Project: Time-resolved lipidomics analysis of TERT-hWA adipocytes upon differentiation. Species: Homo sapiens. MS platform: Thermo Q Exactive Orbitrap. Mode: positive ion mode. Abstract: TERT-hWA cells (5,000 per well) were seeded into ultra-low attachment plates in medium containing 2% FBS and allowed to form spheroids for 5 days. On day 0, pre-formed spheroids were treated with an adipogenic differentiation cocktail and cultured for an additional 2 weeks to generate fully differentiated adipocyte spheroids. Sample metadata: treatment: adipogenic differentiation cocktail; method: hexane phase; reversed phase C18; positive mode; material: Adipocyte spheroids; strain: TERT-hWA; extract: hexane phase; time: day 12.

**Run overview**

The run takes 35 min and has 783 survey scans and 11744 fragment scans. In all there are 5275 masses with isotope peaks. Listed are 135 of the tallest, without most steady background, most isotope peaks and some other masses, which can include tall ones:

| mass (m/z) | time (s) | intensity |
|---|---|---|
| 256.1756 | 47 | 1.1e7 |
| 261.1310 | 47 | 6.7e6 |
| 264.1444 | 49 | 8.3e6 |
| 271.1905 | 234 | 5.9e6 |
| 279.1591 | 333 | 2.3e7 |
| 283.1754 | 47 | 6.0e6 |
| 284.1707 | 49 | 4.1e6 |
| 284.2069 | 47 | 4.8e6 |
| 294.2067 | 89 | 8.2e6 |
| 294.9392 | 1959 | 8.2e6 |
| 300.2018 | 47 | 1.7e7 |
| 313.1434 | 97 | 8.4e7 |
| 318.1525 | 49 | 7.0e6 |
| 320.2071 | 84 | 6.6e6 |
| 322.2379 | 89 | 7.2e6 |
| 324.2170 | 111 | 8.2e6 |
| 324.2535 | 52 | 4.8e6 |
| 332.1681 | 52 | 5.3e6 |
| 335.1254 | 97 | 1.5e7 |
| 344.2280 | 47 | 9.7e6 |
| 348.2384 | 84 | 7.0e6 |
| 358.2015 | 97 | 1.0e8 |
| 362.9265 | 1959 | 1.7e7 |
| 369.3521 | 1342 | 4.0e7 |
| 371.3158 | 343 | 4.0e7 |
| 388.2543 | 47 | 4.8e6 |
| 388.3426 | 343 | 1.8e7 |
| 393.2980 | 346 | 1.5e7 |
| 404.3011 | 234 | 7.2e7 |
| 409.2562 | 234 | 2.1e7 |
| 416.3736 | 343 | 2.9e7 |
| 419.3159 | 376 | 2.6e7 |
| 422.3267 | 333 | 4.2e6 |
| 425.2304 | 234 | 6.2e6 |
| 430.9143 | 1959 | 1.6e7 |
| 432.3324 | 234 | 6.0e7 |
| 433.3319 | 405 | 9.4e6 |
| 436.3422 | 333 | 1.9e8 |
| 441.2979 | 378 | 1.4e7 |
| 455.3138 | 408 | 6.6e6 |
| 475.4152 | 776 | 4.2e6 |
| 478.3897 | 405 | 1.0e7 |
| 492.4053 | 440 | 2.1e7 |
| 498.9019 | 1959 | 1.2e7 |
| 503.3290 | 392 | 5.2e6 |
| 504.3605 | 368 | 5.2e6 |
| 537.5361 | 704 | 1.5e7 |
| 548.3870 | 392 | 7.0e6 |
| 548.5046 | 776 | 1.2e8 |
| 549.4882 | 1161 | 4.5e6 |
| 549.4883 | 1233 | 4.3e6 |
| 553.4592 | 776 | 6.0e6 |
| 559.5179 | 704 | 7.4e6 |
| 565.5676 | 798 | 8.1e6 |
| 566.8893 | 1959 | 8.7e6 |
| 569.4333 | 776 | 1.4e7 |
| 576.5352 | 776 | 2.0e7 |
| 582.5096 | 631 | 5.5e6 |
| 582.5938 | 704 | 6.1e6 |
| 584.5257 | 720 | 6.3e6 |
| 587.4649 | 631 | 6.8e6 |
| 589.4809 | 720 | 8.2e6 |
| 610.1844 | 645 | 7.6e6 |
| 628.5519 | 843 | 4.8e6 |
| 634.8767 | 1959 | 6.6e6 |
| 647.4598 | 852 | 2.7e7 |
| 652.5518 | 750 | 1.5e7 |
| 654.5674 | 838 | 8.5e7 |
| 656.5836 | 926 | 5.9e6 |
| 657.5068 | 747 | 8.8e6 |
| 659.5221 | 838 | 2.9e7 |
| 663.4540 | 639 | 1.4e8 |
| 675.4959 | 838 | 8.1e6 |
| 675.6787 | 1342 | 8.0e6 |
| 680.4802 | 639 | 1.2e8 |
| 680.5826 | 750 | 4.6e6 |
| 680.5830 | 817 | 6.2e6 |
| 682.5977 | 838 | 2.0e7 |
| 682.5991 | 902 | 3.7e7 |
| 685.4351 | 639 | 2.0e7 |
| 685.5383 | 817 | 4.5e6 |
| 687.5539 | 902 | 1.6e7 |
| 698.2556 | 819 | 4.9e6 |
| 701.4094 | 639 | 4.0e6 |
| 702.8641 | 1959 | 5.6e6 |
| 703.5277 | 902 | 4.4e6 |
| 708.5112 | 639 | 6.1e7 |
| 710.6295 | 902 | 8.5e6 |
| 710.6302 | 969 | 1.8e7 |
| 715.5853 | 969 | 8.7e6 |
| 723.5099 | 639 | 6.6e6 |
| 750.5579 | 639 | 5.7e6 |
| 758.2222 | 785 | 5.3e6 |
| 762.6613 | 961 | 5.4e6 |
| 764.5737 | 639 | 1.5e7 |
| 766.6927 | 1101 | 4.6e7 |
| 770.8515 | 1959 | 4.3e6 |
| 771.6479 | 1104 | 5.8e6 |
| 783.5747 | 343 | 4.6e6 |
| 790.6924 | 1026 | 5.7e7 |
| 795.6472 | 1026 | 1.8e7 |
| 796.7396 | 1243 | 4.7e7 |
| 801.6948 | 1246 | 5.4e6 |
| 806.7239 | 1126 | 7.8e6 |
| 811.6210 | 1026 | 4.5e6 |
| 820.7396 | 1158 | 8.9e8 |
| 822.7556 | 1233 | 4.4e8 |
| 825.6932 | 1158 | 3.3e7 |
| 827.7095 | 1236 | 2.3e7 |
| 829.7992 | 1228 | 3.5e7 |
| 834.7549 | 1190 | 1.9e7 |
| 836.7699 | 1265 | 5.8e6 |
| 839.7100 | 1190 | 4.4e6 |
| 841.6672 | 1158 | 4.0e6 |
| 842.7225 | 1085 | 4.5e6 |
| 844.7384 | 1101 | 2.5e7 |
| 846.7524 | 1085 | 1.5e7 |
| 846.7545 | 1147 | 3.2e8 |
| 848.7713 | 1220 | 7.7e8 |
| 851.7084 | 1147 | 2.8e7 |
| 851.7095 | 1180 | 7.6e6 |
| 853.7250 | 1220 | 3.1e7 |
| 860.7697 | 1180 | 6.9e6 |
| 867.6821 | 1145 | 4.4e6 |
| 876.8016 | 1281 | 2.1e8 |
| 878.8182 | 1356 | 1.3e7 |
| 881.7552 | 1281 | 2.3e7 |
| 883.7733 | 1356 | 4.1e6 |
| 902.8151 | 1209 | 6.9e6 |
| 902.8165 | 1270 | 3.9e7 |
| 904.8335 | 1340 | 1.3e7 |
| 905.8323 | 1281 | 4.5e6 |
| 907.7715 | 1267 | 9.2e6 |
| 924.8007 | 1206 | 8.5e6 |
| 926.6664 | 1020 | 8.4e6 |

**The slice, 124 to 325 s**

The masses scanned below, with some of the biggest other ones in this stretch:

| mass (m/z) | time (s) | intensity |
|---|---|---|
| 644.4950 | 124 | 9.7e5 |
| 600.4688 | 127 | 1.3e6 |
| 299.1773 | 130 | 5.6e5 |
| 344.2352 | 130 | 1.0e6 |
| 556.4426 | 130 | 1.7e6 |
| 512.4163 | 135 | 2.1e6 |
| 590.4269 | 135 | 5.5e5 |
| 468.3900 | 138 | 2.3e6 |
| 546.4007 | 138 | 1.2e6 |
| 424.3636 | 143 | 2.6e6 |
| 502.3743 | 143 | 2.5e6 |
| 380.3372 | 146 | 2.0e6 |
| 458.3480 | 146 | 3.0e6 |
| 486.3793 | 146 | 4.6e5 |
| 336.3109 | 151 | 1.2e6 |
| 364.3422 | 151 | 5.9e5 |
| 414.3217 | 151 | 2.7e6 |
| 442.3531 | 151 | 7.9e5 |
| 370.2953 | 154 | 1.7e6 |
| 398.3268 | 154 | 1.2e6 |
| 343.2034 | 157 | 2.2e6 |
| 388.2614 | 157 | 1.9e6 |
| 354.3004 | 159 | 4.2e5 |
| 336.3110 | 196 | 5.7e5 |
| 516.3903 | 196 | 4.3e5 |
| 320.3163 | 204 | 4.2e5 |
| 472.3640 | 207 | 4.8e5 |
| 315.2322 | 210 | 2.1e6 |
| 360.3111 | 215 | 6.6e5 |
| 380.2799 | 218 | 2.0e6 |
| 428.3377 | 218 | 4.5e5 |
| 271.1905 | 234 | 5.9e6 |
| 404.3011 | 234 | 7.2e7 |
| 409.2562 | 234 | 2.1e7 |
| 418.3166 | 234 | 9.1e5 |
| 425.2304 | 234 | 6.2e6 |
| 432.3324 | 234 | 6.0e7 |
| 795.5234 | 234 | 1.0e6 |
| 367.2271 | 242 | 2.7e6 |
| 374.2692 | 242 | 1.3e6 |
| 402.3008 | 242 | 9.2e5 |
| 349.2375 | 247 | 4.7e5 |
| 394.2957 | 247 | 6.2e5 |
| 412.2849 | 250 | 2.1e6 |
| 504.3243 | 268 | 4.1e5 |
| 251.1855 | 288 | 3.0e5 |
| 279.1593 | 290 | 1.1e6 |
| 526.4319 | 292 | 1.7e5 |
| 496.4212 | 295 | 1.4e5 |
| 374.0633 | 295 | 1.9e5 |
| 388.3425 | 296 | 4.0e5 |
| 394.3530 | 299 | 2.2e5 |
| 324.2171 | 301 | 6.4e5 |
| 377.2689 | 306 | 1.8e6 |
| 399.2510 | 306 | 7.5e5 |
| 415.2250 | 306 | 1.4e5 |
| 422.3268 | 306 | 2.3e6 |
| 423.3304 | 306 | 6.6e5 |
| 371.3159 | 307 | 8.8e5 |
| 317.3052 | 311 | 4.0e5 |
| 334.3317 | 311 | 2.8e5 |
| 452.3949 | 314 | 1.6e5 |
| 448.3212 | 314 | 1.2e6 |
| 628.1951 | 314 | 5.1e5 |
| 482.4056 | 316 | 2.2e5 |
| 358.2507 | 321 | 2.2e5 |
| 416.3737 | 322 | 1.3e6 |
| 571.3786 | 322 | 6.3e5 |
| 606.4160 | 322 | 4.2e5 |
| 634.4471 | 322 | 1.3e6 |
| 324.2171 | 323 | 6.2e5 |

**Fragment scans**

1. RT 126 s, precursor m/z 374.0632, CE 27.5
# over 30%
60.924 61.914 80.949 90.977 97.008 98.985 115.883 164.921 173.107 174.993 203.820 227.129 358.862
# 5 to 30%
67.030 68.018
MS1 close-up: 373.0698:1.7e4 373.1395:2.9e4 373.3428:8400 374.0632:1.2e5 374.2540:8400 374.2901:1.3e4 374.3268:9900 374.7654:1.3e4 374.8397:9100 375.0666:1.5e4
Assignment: Likely inorganic or metal-containing ion. This scan alone may not settle the call.

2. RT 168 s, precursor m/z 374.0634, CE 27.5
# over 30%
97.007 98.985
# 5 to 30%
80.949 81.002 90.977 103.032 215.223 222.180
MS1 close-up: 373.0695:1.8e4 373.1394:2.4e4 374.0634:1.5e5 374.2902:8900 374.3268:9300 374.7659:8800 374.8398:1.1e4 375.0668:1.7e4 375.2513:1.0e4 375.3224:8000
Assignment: Likely inorganic or metal-containing ion. This scan alone may not settle the call.

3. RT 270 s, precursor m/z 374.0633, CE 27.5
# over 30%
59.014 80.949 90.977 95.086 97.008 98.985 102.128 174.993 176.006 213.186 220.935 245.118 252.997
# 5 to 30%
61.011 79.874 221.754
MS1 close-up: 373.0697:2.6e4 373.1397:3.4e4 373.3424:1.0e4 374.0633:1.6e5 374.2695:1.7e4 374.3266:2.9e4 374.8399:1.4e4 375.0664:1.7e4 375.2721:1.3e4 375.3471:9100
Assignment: Likely inorganic or metal-containing ion. This scan alone may not settle the call.

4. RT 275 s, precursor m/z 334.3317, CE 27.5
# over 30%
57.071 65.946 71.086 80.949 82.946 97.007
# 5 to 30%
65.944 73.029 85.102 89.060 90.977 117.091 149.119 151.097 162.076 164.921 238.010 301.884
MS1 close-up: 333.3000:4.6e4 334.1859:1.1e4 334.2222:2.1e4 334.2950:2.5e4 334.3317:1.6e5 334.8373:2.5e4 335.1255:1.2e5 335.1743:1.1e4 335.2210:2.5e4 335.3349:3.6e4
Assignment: Best ion formula, uncertain: C19H44NO3+. This scan alone may not settle the call. Some main peaks are unassigned, so the spectrum may be mixed.

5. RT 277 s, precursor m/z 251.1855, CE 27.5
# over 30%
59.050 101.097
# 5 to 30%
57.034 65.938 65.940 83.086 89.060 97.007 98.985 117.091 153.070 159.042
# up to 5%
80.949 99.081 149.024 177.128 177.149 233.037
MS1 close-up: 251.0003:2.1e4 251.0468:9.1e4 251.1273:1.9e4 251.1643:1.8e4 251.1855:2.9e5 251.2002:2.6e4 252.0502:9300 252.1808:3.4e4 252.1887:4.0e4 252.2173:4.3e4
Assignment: Ion C12H27O5+, likely [M+H]+ of C12H26O5; structure open. Likely class: Organooxygen compounds.
Ranked candidates for C12H26O5 [M+H]+: Tetrapropylene glycol, CC(O)COC(C)COC(C)COC(C)CO: 31%; 1-[2-[2-(2-hydroxypropoxy)propoxy]propoxy]propan-2-ol, CC(O)COCC(C)OCC(C)OCC(C)O: 6%; 3-[3-[3-(3-hydroxypropoxy)propoxy]propoxy]propan-1-ol, OCCCOCCCOCCCOCCCO: 5%; CC(O)COC(C)COCC(C)OCC(C)O: 3%; not listed: 55%
Assigned peaks: 117.091 = C6H13O2+ loss of C6H14O3; 101.097 = C6H13O+ loss of C6H14O4; 89.060 = C4H9O2+ loss of C8H18O3; 83.086 = C6H11+; 59.050 = C3H7O+ loss of C9H20O4; 57.034 = C3H5O+

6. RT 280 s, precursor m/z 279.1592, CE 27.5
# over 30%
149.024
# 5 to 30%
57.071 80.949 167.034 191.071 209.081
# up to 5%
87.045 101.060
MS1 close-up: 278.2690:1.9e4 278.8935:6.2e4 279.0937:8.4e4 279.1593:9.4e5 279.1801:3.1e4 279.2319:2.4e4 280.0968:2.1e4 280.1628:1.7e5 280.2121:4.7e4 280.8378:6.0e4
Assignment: Ion C16H23O4+, likely [M+H]+ of C16H22O4; structure open. Likely class: Benzene and substituted derivatives.
Ranked candidates for C16H22O4 [M+H]+: 2-O-pentan-2-yl 1-O-propyl benzene-1,2-dicarboxylate, CCCOC(=O)c1ccccc1C(=O)OC(C)CCC: 6%; Dibutyl phthalate, CCCCOC(=O)c1ccccc1C(=O)OCCCC: 4%; Diisobutyl phthalate, CC(C)COC(=O)c1ccccc1C(=O)OCC(C)C: 3%; not listed: 87%
Assigned peaks: 209.081 = C11H13O4+ loss of C5H10; 191.071 = C11H11O3+ loss of C5H12O; 167.034 = C8H7O4+ loss of C8H16; 149.024 = C8H5O3+ loss of C8H18O; 57.071 = C4H9+

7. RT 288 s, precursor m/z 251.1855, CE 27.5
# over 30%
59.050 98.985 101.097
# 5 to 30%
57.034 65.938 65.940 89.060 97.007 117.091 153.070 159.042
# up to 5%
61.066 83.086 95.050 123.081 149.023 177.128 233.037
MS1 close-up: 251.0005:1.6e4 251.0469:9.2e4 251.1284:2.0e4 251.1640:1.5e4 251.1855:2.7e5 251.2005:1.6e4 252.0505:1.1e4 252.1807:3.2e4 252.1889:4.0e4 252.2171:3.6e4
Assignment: Ion C12H27O5+, likely [M+H]+ of C12H26O5; structure open.
Ranked candidates for C12H26O5 [M+H]+: Tetrapropylene glycol, CC(O)COC(C)COC(C)COC(C)CO: 31%; 1-[2-[2-(2-hydroxypropoxy)propoxy]propoxy]propan-2-ol, CC(O)COCC(C)OCC(C)OCC(C)O: 6%; 3-[3-[3-(3-hydroxypropoxy)propoxy]propoxy]propan-1-ol, OCCCOCCCOCCCOCCCO: 5%; CC(O)COC(C)COCC(C)OCC(C)O: 3%; not listed: 55%
Assigned peaks: 117.091 = C6H13O2+ loss of C6H14O3; 101.097 = C6H13O+ loss of C6H14O4; 95.050 = C6H7O+; 89.060 = C4H9O2+ loss of C8H18O3; 83.086 = C6H11+; 59.050 = C3H7O+ loss of C9H20O4; 57.034 = C3H5O+

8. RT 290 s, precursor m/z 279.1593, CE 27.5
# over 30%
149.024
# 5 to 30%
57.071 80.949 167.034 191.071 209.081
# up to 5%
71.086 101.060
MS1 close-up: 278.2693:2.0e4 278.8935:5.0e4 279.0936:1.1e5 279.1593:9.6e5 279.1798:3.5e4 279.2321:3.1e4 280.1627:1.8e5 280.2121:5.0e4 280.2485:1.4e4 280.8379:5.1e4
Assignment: Ion C16H23O4+, likely [M+H]+ of C16H22O4; structure open. Likely class: Benzene and substituted derivatives.
Ranked candidates for C16H22O4 [M+H]+: 2-O-pentan-2-yl 1-O-propyl benzene-1,2-dicarboxylate, CCCOC(=O)c1ccccc1C(=O)OC(C)CCC: 6%; Dibutyl phthalate, CCCCOC(=O)c1ccccc1C(=O)OCCCC: 4%; Diisobutyl phthalate, CC(C)COC(=O)c1ccccc1C(=O)OCC(C)C: 3%; not listed: 87%
Assigned peaks: 209.081 = C11H13O4+ loss of C5H10; 191.071 = C11H11O3+ loss of C5H12O; 167.034 = C8H7O4+ loss of C8H16; 149.024 = C8H5O3+ loss of C8H18O; 57.071 = C4H9+

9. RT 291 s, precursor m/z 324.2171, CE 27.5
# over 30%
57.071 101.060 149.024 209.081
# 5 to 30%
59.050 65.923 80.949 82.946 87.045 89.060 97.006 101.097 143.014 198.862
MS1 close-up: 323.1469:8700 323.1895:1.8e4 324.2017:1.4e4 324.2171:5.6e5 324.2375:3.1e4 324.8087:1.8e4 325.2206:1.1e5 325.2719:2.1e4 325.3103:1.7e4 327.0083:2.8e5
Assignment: Best ion formula, uncertain: C18H30NO4+.
Assigned peaks: 209.081 = C11H13O4+ loss of C7H17N; 149.024 = C8H5O3+; 101.097 = C6H13O+; 101.060 = C5H9O2+; 87.045 = C4H7O2+; 59.050 = C3H7O+; 57.071 = C4H9+

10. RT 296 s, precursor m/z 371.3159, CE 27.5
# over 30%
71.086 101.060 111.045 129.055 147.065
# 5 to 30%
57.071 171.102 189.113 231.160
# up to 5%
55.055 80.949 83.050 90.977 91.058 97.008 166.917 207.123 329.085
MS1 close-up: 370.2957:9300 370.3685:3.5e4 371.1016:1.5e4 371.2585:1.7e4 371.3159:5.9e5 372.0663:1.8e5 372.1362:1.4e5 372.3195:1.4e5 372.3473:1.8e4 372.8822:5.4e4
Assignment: Level 3: C22H42O4 | [M+H]+ | Di(2-ethylhexyl) adipate or isomer | CCCCC(CC)COC(=O)CCCCC(=O)OCC(CC)CCCC.
Assigned peaks: 147.065 = C6H11O4+; 129.055 = C6H9O3+; 111.045 = C6H7O2+; 101.060 = C5H9O2+; 71.086 = C5H11+; 57.071 = C4H9+; 55.055 = C4H7+

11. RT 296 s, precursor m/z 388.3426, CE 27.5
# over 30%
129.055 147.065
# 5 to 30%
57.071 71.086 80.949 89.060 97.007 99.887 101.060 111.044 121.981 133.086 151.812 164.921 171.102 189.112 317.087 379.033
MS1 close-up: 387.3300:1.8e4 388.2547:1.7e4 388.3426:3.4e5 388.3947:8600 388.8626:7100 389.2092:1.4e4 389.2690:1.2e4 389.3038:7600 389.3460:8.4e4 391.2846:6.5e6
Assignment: Di(2-ethylhexyl) adipate, CCCCC(CC)COC(=O)CCCCC(=O)OCC(CC)CCCC; C22H42O4, [M+NH4]+. No standard was run. Likely class: Fatty Acyls.
Ranked candidates for C22H42O4 [M+NH4]+: Di(2-ethylhexyl) adipate, CCCCC(CC)COC(=O)CCCCC(=O)OCC(CC)CCCC: 90%; not listed: 10%
Assigned peaks: 189.112 = C9H17O4+ loss of C13H29N; 171.102 = C9H15O3+; 147.065 = C6H11O4+; 129.055 = C6H9O3+; 111.044 = C6H7O2+; 101.060 = C5H9O2+; 71.086 = C5H11+; 57.071 = C4H9+

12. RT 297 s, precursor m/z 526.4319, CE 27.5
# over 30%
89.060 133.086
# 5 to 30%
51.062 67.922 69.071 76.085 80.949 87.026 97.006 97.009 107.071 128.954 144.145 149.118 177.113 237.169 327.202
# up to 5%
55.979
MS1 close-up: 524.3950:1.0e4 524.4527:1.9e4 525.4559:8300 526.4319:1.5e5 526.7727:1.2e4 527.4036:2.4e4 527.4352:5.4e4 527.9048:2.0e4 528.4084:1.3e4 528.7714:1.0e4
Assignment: Ion C27H60NO8+, likely [M+NH4]+ of C27H56O8; structure open. Likely class: Organooxygen compounds.
Ranked candidates for C27H56O8 [M+NH4]+: CCCCCCCCCCCCCOCCOCCOCCOCCOCCOCCOCCO: 27%; CC(C)CCCCCCCCCCOCCOCCOCCOCCOCCOCCOCCO: 7%; CCCCCCCCCCCC(C)OCCOCCOCCOCCOCCOCCOCCO (in silico): 4%; not listed: 62%
Assigned peaks: 327.202 = C14H31O8+ loss of C13H29N; 149.118 = C7H17O3+; 107.071 = C4H11O3+; 69.071 = C5H9+

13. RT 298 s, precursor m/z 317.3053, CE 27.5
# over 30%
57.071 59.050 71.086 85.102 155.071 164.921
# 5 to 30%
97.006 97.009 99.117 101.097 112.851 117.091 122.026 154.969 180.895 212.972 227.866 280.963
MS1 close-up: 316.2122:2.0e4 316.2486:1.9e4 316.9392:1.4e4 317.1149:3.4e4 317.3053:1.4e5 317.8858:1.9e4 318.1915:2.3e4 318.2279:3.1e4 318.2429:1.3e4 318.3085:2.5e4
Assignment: Ion C19H41O3+, likely [M+H]+ of C19H40O3; structure open. Likely class: Organooxygen compounds.
Assigned peaks: 117.091 = C6H13O2+; 101.097 = C6H13O+; 99.117 = C7H15+; 85.102 = C6H13+; 71.086 = C5H11+; 59.050 = C3H7O+; 57.071 = C4H9+

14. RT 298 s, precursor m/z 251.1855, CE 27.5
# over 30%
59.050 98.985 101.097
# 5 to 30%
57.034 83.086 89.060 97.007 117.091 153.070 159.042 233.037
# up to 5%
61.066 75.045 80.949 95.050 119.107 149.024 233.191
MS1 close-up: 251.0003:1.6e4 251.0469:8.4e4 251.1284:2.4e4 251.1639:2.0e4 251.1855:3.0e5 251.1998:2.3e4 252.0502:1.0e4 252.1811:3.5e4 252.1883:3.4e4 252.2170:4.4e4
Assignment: Ion C12H27O5+, likely [M+H]+ of C12H26O5; structure open. Likely class: Organooxygen compounds.
Ranked candidates for C12H26O5 [M+H]+: Tetrapropylene glycol, CC(O)COC(C)COC(C)COC(C)CO: 31%; 1-[2-[2-(2-hydroxypropoxy)propoxy]propoxy]propan-2-ol, CC(O)COCC(C)OCC(C)OCC(C)O: 6%; 3-[3-[3-(3-hydroxypropoxy)propoxy]propoxy]propan-1-ol, OCCCOCCCOCCCOCCCO: 5%; CC(O)COC(C)COCC(C)OCC(C)O: 3%; not listed: 55%
Assigned peaks: 117.091 = C6H13O2+ loss of C6H14O3; 101.097 = C6H13O+ loss of C6H14O4; 95.050 = C6H7O+; 89.060 = C4H9O2+ loss of C8H18O3; 83.086 = C6H11+; 59.050 = C3H7O+ loss of C9H20O4; 57.034 = C3H5O+

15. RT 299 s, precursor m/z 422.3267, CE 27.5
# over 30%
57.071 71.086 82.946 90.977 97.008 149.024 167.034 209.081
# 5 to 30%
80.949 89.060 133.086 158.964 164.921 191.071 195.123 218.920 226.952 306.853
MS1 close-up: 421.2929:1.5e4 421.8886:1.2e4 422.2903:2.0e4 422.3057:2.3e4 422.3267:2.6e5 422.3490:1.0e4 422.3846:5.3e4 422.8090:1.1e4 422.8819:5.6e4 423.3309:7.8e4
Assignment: Composition C25H44NO4+; not identified further.
Ranked candidates for C25H40O4 [M+NH4]+: 3-O-nonyl 1-O-octyl benzene-1,3-dicarboxylate, CCCCCCCCCOC(=O)c1cccc(C(=O)OCCCCCCCC)c1: 4%; 1-O-propyl 3-O-tetradecyl benzene-1,3-dicarboxylate, CCCCCCCCCCCCCCOC(=O)c1cccc(C(=O)OCCC)c1: 4%; 1-O-propyl 4-O-tetradecyl benzene-1,4-dicarboxylate, CCCCCCCCCCCCCCOC(=O)c1ccc(C(=O)OCCC)cc1: 4%; not listed: 88%
Assigned peaks: 209.081 = C11H13O4+; 191.071 = C11H11O3+; 167.034 = C8H7O4+; 149.024 = C8H5O3+; 71.086 = C5H11+; 57.071 = C4H9+

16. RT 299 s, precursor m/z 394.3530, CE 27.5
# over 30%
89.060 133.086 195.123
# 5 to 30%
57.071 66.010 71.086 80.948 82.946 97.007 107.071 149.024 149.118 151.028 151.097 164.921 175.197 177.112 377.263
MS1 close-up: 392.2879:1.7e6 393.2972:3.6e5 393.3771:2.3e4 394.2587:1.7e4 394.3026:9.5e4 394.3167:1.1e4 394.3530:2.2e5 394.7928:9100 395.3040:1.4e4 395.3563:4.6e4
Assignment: Ion C21H48NO5+, likely [M+NH4]+ of C21H44O5; structure open. Likely class: Organooxygen compounds.
Assigned peaks: 195.123 = C8H19O5+ loss of C13H29N; 151.097 = C6H15O4+; 149.118 = C7H17O3+; 107.071 = C4H11O3+; 71.086 = C5H11+; 57.071 = C4H9+

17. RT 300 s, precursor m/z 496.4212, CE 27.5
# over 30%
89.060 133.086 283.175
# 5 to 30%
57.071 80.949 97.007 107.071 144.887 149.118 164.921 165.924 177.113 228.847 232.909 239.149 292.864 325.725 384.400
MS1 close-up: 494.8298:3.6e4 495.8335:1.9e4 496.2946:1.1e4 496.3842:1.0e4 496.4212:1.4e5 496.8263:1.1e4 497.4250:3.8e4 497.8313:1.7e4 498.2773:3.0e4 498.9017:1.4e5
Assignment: Ion C26H58NO7+, likely [M+NH4]+ of C26H54O7; structure open.
Assigned peaks: 283.175 = C12H27O7+; 239.149 = C10H23O6+; 149.118 = C7H17O3+; 107.071 = C4H11O3+; 57.071 = C4H9+

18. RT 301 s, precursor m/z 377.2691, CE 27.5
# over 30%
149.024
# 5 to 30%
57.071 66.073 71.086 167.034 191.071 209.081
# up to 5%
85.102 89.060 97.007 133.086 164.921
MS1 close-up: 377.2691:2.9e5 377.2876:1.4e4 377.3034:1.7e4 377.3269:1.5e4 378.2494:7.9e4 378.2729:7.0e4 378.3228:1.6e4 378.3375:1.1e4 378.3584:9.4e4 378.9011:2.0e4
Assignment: Composition C23H37O4+; not identified further. Likely class: Benzene and substituted derivatives.
Assigned peaks: 209.081 = C11H13O4+ loss of C12H24; 191.071 = C11H11O3+ loss of C12H26O; 167.034 = C8H7O4+; 149.024 = C8H5O3+; 85.102 = C6H13+; 71.086 = C5H11+; 57.071 = C4H9+

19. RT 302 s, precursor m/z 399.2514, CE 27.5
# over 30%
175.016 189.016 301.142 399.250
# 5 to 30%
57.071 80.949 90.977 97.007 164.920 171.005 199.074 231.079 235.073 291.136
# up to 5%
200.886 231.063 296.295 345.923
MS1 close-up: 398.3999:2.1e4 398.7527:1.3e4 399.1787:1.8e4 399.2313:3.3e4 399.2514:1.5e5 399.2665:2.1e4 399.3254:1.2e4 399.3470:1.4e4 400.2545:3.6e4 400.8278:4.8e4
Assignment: Elutes with scan 18, and together they fit one molecule, C23H36O4, as [M+H]+ there and [M+Na]+ here. So this ion is probably C23H36NaO4+.
Ranked candidates for C23H36O4 [M+Na]+: CCCCCCCCOC(=O)c1ccccc1C(=O)OC(C(C)C)C(C)C: 6%; CCCCCCCCOC(=O)c1ccccc1C(=O)OC(C)CCC(C)C: 5%; 2-O-heptan-4-yl 1-O-octyl benzene-1,2-dicarboxylate, CCCCCCCCOC(=O)c1ccccc1C(=O)OC(CCC)CCC: 4%; not listed: 85%
Assigned peaks: 399.250 = C23H36NaO4+ (precursor); 301.142 = C16H22NaO4+ loss of C7H14; 231.063 = C11H12NaO4+ loss of C12H24; 199.074 = C11H12NaO2+; 189.016 = C8H6NaO4+; 57.071 = C4H9+

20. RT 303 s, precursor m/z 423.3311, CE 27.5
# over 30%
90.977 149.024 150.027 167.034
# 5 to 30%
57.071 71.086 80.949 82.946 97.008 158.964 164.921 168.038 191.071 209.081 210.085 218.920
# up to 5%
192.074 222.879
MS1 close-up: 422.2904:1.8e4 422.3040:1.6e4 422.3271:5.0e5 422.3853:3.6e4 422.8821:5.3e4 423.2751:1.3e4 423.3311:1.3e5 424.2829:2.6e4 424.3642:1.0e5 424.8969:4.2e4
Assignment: Best ion formula, uncertain: C25H44NO4+. What was isolated is the M+1 isotope of that ion.

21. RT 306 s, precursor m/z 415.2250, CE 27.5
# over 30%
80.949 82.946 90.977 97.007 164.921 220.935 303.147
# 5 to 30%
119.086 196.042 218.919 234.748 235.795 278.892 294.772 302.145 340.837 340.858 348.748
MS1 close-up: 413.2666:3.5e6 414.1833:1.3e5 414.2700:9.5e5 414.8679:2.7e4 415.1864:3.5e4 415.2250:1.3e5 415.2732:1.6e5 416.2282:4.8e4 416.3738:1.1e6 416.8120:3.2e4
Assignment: Elutes with scan 19, and the two masses fit one molecule, C23H36O4, as [M+Na]+ there and [M+K]+ here. The ion is then C23H36KO4+.

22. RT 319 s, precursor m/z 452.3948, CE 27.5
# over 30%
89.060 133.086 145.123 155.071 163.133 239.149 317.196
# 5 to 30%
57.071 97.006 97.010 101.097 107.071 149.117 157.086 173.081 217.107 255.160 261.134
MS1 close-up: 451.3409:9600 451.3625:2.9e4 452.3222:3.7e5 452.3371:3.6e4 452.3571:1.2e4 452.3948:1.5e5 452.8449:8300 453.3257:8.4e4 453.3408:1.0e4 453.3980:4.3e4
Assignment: Ion C24H54NO6+, likely [M+NH4]+ of C24H50O6; structure open. The spectrum may be mixed.
Ranked candidates for C24H50O6 [M+NH4]+: CCCCCCCCCCCCCCOCCOCCOCCOCCOCCO: 19%; CCCCCCCCCCOCCOCCOCCOCCOCCOCCCC: 9%; not listed: 72%
Assigned peaks: 239.149 = C10H23O6+; 173.081 = C8H13O4+; 163.133 = C8H19O3+; 157.086 = C8H13O3+; 155.071 = C8H11O3+; 149.117 = C7H17O3+; 145.123 = C8H17O2+; 107.071 = C4H11O3+; 101.097 = C6H13O+; 57.071 = C4H9+

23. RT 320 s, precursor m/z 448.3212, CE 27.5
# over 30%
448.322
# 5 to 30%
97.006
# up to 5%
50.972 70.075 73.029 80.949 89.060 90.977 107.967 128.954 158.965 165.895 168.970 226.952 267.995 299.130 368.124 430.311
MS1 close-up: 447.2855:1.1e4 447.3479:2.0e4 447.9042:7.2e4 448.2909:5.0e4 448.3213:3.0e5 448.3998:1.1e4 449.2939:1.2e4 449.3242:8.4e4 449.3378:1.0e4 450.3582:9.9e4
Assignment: Fragments with one fitting formula: 89.060 C4H9O2+, 73.029 C3H5O2+. No confident formula. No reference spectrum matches.

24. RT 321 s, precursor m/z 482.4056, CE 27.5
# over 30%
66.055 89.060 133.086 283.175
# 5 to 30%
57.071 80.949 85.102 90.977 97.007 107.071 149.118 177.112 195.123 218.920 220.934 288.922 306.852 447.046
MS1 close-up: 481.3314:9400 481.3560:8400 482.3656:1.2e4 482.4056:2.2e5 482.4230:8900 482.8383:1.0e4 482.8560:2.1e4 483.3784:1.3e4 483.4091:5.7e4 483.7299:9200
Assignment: Ion C25H56NO7+, likely [M+NH4]+ of C25H52O7; structure open. Likely class: Organooxygen compounds.
Ranked candidates for C25H52O7 [M+NH4]+: CCCCCCCCCCCCCOCCOCCOCCOCCOCCOCCO: 27%; CCCCCCCCCCCC(C)OCCOCCOCCOCCOCCOCCO (in silico): 8%; not listed: 65%
Assigned peaks: 283.175 = C12H27O7+ loss of C13H29N; 195.123 = C8H19O5+; 149.118 = C7H17O3+; 107.071 = C4H11O3+; 85.102 = C6H13+; 57.071 = C4H9+

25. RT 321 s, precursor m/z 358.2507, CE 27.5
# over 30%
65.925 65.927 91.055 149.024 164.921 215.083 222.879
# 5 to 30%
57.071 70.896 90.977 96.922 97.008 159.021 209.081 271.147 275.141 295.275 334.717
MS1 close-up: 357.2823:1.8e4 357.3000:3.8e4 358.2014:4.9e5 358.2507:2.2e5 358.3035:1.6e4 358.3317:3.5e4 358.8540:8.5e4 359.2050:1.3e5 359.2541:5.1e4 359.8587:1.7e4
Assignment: Fragments with one fitting formula: 91.055 C7H7+, 57.071 C4H9+. No confident formula. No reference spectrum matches. The spectrum may be mixed.

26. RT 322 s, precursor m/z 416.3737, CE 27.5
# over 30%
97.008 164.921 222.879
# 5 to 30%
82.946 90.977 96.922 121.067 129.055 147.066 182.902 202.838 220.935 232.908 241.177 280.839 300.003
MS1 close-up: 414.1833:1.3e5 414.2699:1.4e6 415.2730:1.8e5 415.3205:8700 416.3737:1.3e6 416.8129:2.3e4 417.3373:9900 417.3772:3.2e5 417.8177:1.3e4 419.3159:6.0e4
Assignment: Best ion formula, uncertain: C24H50NO4+. This scan alone may not settle the call. Some main peaks are unassigned, so the spectrum may be mixed.

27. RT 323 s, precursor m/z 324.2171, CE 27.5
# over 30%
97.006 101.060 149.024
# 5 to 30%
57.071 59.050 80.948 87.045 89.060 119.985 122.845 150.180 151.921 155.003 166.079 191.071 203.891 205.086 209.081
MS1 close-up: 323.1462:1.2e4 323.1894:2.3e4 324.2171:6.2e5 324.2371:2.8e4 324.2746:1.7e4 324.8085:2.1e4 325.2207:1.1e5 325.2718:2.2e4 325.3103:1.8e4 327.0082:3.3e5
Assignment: Ion C18H30NO4+, likely [M+NH4]+ of C18H26O4; structure open.
Ranked candidates for C18H26O4 [M+NH4]+: 2-O-heptyl 1-O-propyl benzene-1,2-dicarboxylate, CCCCCCCOC(=O)c1ccccc1C(=O)OCCC: 16%; CCCOC(=O)c1ccccc1C(=O)OC(C(C)C)C(C)C: 6%; 4-O-heptyl 1-O-propyl benzene-1,4-dicarboxylate, CCCCCCCOC(=O)c1ccc(C(=O)OCCC)cc1: 5%; 3-O-heptyl 1-O-propyl benzene-1,3-dicarboxylate, CCCCCCCOC(=O)c1cccc(C(=O)OCCC)c1: 3%; not listed: 70%
Assigned peaks: 209.081 = C11H13O4+ loss of C7H17N; 149.024 = C8H5O3+; 101.060 = C5H9O2+; 87.045 = C4H7O2+; 59.050 = C3H7O+; 57.071 = C4H9+

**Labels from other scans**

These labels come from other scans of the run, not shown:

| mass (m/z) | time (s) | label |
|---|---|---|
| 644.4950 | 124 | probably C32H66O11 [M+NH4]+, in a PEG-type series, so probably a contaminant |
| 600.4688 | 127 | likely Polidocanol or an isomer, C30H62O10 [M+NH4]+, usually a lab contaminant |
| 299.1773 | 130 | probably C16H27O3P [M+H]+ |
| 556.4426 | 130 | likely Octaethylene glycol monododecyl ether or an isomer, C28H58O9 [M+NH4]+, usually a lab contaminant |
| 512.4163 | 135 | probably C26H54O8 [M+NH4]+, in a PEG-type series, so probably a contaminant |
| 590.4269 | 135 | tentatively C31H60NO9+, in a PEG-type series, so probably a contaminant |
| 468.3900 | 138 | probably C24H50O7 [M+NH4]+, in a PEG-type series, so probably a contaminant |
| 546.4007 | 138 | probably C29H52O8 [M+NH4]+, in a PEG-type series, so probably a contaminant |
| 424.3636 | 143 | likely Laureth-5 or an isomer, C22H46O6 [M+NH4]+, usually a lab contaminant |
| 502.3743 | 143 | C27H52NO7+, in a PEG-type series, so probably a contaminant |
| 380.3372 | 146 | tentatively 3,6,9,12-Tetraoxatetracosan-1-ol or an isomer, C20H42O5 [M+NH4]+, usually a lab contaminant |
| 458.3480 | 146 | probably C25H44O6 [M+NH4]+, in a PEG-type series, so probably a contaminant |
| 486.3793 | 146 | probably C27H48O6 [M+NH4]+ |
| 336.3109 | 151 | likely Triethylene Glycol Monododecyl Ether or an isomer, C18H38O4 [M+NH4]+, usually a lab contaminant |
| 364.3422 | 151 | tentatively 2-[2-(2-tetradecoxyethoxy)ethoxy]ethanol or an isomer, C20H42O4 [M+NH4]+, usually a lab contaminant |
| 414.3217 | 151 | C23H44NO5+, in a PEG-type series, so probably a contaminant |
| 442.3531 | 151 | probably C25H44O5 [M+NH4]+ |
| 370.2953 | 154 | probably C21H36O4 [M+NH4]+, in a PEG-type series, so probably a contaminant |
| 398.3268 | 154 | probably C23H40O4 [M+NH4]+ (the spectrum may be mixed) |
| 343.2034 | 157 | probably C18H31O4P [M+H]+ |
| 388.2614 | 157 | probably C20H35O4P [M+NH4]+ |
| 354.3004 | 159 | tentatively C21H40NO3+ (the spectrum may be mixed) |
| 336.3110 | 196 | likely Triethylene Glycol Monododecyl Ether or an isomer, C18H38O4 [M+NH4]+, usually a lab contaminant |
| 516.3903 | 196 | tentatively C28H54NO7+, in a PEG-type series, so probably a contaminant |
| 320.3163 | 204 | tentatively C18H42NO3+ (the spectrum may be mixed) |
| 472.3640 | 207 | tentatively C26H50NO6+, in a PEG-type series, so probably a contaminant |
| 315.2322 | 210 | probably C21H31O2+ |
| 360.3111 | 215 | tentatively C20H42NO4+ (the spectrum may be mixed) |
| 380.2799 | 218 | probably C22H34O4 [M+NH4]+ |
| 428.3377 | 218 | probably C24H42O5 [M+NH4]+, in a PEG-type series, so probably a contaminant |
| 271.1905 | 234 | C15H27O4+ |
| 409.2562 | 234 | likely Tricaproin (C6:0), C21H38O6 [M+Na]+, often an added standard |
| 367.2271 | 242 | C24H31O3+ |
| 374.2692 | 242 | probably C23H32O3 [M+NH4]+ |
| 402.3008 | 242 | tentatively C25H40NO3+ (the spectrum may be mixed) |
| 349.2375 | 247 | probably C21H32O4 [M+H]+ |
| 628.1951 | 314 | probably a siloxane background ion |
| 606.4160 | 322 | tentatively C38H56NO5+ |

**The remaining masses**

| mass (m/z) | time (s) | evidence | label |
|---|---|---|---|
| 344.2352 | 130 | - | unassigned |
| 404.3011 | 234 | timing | probably [M+NH4]+ of the molecule that gives 409.2562 (likely Tricaproin (C6:0)), often an added standard |
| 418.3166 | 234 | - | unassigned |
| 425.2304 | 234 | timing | probably [M+K]+ of the molecule that gives 409.2562 (likely Tricaproin (C6:0)), often an added standard |
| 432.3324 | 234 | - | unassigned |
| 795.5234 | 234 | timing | probably [2M+Na]+ of the molecule that gives 409.2562 (likely Tricaproin (C6:0)), often an added standard |
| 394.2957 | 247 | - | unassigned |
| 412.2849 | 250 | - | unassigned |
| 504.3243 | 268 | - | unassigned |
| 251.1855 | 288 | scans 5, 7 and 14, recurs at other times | probably C12H26O5 [M+H]+ (perhaps background, or a peak's tail) |
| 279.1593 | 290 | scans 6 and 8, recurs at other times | probably C16H22O4 [M+H]+ (perhaps background, or a peak's tail) |
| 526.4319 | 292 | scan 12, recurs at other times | probably C27H56O8 [M+NH4]+ (perhaps background, or a peak's tail) |
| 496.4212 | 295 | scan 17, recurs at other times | probably C26H54O7 [M+NH4]+ (perhaps background, or a peak's tail) |
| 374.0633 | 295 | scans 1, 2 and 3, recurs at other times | probably an inorganic or metal-containing ion (perhaps background, or a peak's tail) |
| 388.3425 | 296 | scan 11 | Di(2-ethylhexyl) adipate, C22H42O4 [M+NH4]+, usually a lab contaminant |
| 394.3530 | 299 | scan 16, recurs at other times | probably C21H44O5 [M+NH4]+ (perhaps background, or a peak's tail) |
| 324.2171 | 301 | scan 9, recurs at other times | tentatively C18H30NO4+ (perhaps background, or a peak's tail) |
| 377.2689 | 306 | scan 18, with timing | probably [M+H]+ of the molecule that gives 399.2510 (C23H36O4) |
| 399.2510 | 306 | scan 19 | probably C23H36O4 [M+Na]+ |
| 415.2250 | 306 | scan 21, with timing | probably [M+K]+ of the molecule that gives 399.2510 (C23H36O4) |
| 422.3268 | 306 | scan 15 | C25H44NO4+ |
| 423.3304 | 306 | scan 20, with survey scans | probably an isotope peak of 422.3268 |
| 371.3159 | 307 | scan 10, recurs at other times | tentatively Di(2-ethylhexyl) adipate or an isomer, C22H42O4 [M+H]+, usually a lab contaminant (perhaps background, or a peak's tail) |
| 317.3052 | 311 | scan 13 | probably C19H40O3 [M+H]+ |
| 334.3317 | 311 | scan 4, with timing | probably [M+NH4]+ of the molecule that gives 317.3052 (C19H40O3) |
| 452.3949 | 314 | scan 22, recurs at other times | probably C24H50O6 [M+NH4]+ (the spectrum may be mixed) (perhaps background, or a peak's tail) |
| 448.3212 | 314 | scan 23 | unassigned |
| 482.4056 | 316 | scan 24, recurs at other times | probably C25H52O7 [M+NH4]+ (perhaps background, or a peak's tail) |
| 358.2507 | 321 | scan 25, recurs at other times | unassigned (perhaps background, or a peak's tail) |
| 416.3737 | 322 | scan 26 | tentatively C24H50NO4+ (the spectrum may be mixed) |
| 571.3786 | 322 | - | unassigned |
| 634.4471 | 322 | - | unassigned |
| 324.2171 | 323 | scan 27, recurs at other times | probably C18H26O4 [M+NH4]+ (perhaps background, or a peak's tail) |

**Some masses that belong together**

- At 234 s, 4 masses probably come from one molecule, likely Tricaproin (C6:0) (C21H38O6), often an added standard: 409.2562 [M+Na]+, 404.3011 [M+NH4]+, 425.2304 [M+K]+ and 795.5234 [2M+Na]+.
- At 306 s, 3 masses probably come from one molecule, C23H36O4: 399.2510 [M+Na]+, 377.2689 [M+H]+ and 415.2250 [M+K]+.
- At 311 s, 2 masses probably come from one molecule, C19H40O3: 317.3052 [M+H]+ and 334.3317 [M+NH4]+.